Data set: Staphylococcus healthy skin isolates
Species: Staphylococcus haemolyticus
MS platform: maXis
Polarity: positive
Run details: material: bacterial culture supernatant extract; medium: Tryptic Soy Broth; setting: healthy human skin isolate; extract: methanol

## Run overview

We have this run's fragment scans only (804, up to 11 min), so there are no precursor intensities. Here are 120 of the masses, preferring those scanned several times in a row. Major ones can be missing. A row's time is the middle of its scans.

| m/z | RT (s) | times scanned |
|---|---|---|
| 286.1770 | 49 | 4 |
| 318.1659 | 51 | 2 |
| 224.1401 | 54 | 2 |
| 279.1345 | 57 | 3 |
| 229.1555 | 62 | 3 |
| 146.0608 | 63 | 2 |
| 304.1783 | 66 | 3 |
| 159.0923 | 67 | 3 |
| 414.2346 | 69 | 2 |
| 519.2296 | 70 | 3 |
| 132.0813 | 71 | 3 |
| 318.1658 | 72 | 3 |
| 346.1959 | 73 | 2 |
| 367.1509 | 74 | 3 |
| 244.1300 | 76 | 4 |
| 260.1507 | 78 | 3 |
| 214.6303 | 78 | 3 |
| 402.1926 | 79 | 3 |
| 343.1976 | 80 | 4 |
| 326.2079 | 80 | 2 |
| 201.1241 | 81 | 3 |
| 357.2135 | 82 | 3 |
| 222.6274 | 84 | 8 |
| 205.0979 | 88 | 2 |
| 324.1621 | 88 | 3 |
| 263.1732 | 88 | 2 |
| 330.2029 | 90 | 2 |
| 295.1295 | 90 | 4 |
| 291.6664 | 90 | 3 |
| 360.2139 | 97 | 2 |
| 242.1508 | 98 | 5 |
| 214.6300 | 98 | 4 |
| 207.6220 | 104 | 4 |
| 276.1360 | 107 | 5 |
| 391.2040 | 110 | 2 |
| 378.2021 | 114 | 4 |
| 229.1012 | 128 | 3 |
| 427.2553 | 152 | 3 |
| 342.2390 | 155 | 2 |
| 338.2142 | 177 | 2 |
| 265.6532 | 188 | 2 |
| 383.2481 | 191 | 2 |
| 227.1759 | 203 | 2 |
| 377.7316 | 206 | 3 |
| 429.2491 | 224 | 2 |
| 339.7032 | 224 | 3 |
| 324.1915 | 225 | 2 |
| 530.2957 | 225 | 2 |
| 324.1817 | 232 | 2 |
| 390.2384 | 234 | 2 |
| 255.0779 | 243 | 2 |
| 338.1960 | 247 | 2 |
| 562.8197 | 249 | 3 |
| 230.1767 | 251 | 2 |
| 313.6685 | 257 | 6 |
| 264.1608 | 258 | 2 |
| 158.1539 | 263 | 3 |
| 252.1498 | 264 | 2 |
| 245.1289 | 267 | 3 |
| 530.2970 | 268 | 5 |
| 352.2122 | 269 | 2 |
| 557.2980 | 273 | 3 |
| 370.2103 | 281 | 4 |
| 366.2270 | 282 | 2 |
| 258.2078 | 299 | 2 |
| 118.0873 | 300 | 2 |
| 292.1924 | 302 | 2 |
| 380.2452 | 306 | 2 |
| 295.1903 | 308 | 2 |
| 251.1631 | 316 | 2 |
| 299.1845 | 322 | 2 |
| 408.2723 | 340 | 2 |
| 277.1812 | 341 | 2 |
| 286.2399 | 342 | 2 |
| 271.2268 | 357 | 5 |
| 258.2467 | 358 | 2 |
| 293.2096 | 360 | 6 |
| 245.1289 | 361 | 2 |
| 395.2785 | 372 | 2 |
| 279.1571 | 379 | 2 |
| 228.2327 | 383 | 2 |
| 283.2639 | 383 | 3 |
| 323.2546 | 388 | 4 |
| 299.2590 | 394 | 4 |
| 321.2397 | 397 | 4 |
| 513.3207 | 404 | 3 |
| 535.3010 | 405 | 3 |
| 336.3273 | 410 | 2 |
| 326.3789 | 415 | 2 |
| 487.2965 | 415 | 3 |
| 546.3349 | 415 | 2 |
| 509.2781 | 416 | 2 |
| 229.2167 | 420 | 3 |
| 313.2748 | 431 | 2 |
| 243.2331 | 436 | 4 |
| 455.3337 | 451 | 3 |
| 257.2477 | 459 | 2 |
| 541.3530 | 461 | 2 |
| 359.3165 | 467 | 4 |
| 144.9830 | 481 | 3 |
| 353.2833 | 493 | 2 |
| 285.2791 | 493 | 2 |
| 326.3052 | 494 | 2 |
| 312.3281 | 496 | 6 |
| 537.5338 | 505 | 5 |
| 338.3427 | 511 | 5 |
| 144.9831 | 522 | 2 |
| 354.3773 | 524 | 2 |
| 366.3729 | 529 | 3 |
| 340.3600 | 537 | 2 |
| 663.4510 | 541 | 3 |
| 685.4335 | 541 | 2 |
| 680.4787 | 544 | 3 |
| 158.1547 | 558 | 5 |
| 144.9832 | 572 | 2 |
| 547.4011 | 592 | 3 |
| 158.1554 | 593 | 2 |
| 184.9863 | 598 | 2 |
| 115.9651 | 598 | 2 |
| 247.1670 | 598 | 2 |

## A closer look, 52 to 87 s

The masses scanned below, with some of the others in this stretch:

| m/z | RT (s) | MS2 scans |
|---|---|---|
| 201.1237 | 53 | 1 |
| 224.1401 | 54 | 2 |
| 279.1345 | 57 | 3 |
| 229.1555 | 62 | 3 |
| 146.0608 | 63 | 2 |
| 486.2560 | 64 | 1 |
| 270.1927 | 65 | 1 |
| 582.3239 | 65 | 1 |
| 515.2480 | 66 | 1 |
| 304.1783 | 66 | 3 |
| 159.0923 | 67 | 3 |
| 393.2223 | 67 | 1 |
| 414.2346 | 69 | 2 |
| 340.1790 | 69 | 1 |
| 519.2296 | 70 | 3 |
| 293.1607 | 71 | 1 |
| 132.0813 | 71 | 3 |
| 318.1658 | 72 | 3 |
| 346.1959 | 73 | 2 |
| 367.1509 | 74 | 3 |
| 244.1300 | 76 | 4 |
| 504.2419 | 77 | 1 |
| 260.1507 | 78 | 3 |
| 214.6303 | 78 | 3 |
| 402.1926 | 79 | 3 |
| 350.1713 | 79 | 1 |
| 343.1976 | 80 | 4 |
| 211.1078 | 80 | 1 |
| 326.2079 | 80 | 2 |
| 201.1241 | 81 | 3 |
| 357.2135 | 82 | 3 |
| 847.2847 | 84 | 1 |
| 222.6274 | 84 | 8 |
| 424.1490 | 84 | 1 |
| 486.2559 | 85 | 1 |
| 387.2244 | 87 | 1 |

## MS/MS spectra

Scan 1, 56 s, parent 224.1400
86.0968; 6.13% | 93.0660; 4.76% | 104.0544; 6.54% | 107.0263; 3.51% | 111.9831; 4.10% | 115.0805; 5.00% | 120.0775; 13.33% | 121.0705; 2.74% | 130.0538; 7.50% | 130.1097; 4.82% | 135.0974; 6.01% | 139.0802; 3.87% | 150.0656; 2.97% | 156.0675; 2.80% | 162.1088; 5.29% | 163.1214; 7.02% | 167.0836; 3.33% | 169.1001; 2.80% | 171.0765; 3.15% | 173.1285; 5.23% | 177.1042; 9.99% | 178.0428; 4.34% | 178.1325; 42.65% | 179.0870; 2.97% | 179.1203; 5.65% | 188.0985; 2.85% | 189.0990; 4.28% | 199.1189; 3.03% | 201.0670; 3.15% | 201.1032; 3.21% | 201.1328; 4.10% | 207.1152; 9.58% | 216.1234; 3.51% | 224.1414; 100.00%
Precursor loses NH3 to 207.1152, CH3NO to 179.1203. The ion is C11H18N3O2+. Confidence 0.94. Class: Carboxylic acids and derivatives. A better scan would help confirm this.

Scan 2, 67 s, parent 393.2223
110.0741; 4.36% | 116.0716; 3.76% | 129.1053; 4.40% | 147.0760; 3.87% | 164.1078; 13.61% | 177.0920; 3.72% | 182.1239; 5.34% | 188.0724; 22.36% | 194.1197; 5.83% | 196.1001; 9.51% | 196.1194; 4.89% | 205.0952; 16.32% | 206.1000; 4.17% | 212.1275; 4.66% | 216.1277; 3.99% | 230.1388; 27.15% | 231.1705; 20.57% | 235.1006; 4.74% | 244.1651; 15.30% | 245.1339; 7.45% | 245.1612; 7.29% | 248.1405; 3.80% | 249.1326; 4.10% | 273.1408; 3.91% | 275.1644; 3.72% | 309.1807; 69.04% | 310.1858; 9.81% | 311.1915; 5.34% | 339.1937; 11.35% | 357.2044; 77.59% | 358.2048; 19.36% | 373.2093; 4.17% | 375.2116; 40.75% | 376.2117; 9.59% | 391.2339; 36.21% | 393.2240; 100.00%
Precursor loses H2O to 375.2116, 2 H2O to 357.2044, 3 H2O to 339.1937, C6H10O5 to 231.1705. Best ion formula, uncertain: C17H33N2O8+. A better scan would help confirm this. Confidence 0.88.

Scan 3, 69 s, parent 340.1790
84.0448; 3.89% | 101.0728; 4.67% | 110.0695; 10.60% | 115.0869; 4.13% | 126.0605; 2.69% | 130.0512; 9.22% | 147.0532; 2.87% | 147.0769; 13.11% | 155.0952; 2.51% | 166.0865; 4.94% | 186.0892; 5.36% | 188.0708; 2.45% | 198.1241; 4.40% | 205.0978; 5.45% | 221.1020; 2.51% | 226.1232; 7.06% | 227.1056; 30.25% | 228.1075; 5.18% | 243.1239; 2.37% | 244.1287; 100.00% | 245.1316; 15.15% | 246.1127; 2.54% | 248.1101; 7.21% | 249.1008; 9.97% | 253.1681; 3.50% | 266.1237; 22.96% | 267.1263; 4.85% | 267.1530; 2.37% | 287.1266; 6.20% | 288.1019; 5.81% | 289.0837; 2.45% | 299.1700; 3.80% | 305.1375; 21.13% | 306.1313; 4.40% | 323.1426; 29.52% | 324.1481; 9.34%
Tentatively Alogliptin, Cn1c(=O)cc(N2CCCC(N)C2)n(Cc2ccccc2C#N)c1=O or a related isomer (C18H21N5O2, [M+H]+). A better scan would help confirm this. Confidence 0.59.
Ranked candidates for C18H21N5O2 [M+H]+: 0.31 Alogliptin, Cn1c(=O)cc(N2CCCC(N)C2)n(Cc2ccccc2C#N)c1=O; 0.69 none of these

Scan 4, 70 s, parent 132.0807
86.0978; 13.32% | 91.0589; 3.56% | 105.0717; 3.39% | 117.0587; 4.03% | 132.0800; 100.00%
The ion is C9H10N+.

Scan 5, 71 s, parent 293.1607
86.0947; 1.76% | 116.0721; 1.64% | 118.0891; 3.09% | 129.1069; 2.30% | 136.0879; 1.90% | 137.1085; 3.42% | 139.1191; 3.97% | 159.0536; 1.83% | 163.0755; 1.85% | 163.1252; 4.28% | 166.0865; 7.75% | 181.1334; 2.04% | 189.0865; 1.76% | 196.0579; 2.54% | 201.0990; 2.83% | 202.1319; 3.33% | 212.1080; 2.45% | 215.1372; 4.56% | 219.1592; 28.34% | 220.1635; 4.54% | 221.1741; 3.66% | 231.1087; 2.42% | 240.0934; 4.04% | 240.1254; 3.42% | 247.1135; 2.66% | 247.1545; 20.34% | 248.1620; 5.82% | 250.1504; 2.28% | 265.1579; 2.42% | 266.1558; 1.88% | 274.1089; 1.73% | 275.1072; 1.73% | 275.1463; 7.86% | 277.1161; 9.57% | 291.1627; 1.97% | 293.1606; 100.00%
Precursor loses CH2O2 to 247.1545, C2H2O3 to 219.1592. Best ion formula, uncertain: C14H21N4O3+. Confidence 0.78.

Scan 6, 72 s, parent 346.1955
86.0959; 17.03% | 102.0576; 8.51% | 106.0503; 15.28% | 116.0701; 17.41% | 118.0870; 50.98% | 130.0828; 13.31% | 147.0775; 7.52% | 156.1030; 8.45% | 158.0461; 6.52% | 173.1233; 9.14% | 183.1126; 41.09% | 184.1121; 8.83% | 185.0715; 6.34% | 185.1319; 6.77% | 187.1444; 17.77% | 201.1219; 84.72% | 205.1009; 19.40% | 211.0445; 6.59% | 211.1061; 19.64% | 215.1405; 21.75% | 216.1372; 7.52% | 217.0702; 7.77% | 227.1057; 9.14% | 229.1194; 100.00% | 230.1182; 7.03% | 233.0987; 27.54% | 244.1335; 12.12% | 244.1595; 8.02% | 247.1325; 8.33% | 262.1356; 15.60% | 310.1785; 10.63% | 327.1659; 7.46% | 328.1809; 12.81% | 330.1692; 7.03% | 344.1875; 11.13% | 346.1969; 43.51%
Tentatively Glu-Val-Val, CC(C)C(NC(=O)C(NC(=O)C(N)CCC(=O)O)C(C)C)C(=O)O or a related isomer (C15H27N3O6, [M+H]+). Confidence 0.50.
Ranked candidates for C15H27N3O6 [M+H]+: 0.36 Glu-Val-Val, CC(C)C(NC(=O)C(NC(=O)C(N)CCC(=O)O)C(C)C)C(=O)O; 0.64 none of these

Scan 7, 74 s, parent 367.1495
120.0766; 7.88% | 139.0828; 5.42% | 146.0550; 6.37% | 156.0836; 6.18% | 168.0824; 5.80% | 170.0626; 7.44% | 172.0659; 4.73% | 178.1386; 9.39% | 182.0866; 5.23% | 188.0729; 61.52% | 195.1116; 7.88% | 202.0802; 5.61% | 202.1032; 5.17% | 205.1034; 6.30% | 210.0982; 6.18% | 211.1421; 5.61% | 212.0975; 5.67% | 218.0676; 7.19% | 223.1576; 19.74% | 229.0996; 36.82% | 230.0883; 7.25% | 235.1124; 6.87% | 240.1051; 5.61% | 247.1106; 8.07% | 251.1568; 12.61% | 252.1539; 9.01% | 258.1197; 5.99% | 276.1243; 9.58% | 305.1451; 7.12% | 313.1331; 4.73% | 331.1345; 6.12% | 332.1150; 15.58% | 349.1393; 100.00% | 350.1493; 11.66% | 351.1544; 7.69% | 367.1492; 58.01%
Precursor loses H2O to 349.1393, H2O + NH3 to 332.1150. Ion C17H23N2O7+, likely [M+H]+ of C17H22N2O7; structure open. A better scan would help confirm this. Confidence 0.92.

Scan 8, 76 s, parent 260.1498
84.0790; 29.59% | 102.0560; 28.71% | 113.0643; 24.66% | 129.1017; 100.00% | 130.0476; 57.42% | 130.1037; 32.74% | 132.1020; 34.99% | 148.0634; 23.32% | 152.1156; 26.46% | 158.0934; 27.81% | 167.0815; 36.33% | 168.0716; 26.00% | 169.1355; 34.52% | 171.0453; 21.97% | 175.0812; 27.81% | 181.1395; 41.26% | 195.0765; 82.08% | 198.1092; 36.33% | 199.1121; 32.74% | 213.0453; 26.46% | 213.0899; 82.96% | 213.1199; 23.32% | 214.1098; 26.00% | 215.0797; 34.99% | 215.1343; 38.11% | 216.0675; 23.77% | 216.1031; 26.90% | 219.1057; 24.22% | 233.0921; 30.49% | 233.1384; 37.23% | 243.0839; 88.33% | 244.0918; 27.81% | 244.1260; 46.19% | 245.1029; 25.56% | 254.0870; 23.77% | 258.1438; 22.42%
Precursor loses HCN to 233.1384, C2H6O to 214.1098. Best ion formula, uncertain: C12H22NO5+. A better scan would help confirm this. Much of the strong signal is not assigned to this ion.

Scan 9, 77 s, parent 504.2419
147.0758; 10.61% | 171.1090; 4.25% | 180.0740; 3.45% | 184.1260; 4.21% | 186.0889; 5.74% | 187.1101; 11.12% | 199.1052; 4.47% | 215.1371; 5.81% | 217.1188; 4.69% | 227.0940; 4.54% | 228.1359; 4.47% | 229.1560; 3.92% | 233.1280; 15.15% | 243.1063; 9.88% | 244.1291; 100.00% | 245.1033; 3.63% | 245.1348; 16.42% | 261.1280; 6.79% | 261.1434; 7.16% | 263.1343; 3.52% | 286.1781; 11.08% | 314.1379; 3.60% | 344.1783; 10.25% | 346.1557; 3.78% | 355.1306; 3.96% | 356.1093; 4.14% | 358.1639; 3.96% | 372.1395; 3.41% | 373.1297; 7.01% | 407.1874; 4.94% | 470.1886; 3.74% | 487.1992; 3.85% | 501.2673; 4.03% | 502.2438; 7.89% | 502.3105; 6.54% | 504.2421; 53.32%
Ion C24H34N5O7+, likely [M+H]+ of C24H33N5O7; structure open. A better scan would help confirm this. Confidence 0.76.
Ranked candidates for C24H33N5O7 [M+H]+: 0.16 NC(=O)CCC(NC(=O)C1CCCN1C(=O)C(Cc1ccc(O)cc1)NC(=O)C1CCCN1)C(=O)O (in silico); 0.84 none of these

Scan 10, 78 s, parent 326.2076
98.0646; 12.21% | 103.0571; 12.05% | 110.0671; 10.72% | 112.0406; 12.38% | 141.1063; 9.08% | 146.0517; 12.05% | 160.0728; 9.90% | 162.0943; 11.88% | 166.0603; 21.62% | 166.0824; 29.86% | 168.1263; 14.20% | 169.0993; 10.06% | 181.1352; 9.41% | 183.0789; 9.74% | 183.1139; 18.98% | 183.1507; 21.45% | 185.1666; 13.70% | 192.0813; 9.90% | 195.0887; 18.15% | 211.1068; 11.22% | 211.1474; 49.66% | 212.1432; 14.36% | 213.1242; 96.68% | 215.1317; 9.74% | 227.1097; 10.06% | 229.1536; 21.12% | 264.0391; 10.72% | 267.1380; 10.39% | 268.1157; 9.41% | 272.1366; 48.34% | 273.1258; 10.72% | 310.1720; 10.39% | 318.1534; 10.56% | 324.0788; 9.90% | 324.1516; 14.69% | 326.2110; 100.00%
Fragments with one fitting formula: 112.0406 C5H6NO2+. No formula scored well. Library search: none.

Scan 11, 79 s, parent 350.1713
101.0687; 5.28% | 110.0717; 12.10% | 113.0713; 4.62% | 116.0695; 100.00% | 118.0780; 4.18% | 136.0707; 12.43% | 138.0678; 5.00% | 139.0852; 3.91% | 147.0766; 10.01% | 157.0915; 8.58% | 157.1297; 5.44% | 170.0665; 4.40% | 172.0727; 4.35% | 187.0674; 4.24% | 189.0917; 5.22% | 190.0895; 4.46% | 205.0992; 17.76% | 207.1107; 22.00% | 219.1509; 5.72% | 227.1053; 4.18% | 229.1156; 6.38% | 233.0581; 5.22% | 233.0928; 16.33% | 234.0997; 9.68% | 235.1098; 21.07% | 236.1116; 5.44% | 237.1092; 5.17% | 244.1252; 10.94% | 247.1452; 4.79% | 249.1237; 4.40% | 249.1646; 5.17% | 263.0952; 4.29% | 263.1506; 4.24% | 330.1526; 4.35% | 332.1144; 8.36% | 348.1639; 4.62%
Ion C17H24N3O5+, likely [M+H]+ of C17H23N3O5; structure open. A better scan would help confirm this. Confidence 0.84.
Ranked candidates for C17H23N3O5 [M+H]+: 0.19 Tyr-Ala-Pro, CC(NC(=O)C(N)Cc1ccc(O)cc1)C(=O)N1CCCC1C(=O)O; 0.03 Ala-Tyr-Pro, CC(N)C(=O)NC(Cc1ccc(O)cc1)C(=O)N1CCCC1C(=O)O; 0.78 none of these

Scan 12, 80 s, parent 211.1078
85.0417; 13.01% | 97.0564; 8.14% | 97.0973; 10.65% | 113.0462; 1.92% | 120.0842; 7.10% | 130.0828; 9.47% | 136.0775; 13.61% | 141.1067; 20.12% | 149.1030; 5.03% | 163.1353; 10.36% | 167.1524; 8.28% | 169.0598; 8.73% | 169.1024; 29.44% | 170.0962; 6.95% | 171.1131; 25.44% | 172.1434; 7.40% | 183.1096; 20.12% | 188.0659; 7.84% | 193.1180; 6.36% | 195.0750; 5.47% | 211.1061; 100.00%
Precursor loses C3H6 to 169.0598, C2H5NO2 to 136.0775. Best ion formula, uncertain: C10H15N2O3+. A better scan would help confirm this.

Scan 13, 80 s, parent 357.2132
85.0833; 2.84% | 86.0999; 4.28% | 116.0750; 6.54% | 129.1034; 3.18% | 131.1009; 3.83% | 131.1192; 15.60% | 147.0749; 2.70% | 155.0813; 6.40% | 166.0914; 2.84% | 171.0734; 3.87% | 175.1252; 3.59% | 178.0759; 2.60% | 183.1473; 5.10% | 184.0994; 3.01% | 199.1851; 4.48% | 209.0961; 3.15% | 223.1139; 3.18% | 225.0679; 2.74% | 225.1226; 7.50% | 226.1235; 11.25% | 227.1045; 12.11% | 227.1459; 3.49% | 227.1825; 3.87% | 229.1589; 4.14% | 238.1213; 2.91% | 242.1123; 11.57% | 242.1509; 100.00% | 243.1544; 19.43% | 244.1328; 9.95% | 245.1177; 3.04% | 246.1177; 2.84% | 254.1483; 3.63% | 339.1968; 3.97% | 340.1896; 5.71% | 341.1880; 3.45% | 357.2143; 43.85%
Fragments with one fitting formula: 131.1192 C6H15N2O+. Tentative formulas, best first: C16H29N4O5+, score 0.48. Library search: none.

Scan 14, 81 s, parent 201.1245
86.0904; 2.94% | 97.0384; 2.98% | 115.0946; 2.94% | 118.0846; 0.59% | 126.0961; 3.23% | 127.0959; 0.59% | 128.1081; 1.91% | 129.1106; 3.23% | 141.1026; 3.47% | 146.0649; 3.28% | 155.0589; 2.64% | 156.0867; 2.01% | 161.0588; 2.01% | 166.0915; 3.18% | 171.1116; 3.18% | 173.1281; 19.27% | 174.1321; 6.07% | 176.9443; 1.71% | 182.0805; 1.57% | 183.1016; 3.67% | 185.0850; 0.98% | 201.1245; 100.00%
Precursor loses C2H4O2 to 141.1026. The ion is C9H17N2O3+. A better scan would help confirm this.

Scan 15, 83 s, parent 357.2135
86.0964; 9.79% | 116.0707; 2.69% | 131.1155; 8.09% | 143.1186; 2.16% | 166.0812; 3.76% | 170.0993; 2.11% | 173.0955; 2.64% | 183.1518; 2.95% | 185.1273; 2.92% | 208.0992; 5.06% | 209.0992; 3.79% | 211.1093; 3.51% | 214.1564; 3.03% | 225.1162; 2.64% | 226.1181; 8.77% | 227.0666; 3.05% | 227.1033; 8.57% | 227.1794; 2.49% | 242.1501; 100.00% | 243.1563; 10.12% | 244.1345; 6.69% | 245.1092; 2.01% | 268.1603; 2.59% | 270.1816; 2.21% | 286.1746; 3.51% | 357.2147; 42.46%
Best ion formula, uncertain: C16H29N4O5+. The call may need more than this one scan. Confidence 0.63.

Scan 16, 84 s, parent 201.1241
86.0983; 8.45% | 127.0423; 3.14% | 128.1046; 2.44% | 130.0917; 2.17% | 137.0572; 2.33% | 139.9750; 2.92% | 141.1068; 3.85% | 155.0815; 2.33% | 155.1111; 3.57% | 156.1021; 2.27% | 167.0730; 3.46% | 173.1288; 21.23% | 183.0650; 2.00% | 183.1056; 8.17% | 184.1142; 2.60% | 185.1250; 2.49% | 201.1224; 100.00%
Precursor loses CO to 173.1288, CH3NO to 156.1021, C2H6O to 155.0815. The ion is C9H17N2O3+. A better scan would help confirm this.

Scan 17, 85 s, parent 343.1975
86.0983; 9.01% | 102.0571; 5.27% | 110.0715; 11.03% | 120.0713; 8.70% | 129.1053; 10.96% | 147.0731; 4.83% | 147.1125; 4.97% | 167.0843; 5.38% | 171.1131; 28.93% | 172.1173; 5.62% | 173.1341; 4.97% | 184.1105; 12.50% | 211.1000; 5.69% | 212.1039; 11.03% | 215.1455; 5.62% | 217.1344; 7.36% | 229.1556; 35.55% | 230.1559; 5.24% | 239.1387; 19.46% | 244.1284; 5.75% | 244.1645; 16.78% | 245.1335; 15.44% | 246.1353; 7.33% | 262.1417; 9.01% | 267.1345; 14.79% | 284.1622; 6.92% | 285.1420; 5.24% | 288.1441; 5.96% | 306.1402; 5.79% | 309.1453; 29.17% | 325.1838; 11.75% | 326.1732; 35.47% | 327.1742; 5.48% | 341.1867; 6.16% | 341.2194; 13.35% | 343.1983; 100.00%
Precursor loses NH3 to 326.1732. Best ion formula, uncertain: C15H27N4O5+. A better scan would help confirm this. Confidence 0.73.

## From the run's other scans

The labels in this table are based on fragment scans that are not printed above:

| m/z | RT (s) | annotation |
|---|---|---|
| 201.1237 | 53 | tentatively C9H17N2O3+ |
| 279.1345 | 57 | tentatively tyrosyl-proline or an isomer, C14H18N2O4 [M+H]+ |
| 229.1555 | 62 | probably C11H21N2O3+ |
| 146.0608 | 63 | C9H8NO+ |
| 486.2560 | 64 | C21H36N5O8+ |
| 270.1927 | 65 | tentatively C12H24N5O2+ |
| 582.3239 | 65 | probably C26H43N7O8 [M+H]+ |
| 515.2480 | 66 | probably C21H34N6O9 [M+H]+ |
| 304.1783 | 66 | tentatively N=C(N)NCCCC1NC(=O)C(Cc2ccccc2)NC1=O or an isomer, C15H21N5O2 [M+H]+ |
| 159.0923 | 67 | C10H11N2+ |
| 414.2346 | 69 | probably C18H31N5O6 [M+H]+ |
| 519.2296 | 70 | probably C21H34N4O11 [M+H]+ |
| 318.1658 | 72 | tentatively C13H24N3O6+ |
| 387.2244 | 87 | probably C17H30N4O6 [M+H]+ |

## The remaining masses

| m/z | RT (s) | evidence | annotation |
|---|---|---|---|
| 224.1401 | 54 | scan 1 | probably C11H18N3O2+ |
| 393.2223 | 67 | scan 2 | tentatively C17H33N2O8+ |
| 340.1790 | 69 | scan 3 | tentatively Alogliptin or an isomer, C18H21N5O2 [M+H]+ |
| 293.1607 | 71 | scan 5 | tentatively C14H21N4O3+ |
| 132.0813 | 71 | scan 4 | probably C9H10N+ |
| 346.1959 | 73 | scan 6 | tentatively Glu-Val-Val or an isomer, C15H27N3O6 [M+H]+ |
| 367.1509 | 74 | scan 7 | probably C17H22N2O7 [M+H]+ |
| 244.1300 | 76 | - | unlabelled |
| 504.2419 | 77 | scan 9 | probably C24H33N5O7 [M+H]+ |
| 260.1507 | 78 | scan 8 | tentatively C12H22NO5+ (the spectrum may be mixed) |
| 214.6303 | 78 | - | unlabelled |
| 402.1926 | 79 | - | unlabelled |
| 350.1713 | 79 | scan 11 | probably C17H23N3O5 [M+H]+ |
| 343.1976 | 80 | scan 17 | tentatively C15H27N4O5+ |
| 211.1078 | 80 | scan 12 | tentatively C10H15N2O3+ |
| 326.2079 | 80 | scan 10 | unlabelled |
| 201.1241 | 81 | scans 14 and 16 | probably C9H17N2O3+ |
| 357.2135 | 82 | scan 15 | tentatively C16H29N4O5+ |
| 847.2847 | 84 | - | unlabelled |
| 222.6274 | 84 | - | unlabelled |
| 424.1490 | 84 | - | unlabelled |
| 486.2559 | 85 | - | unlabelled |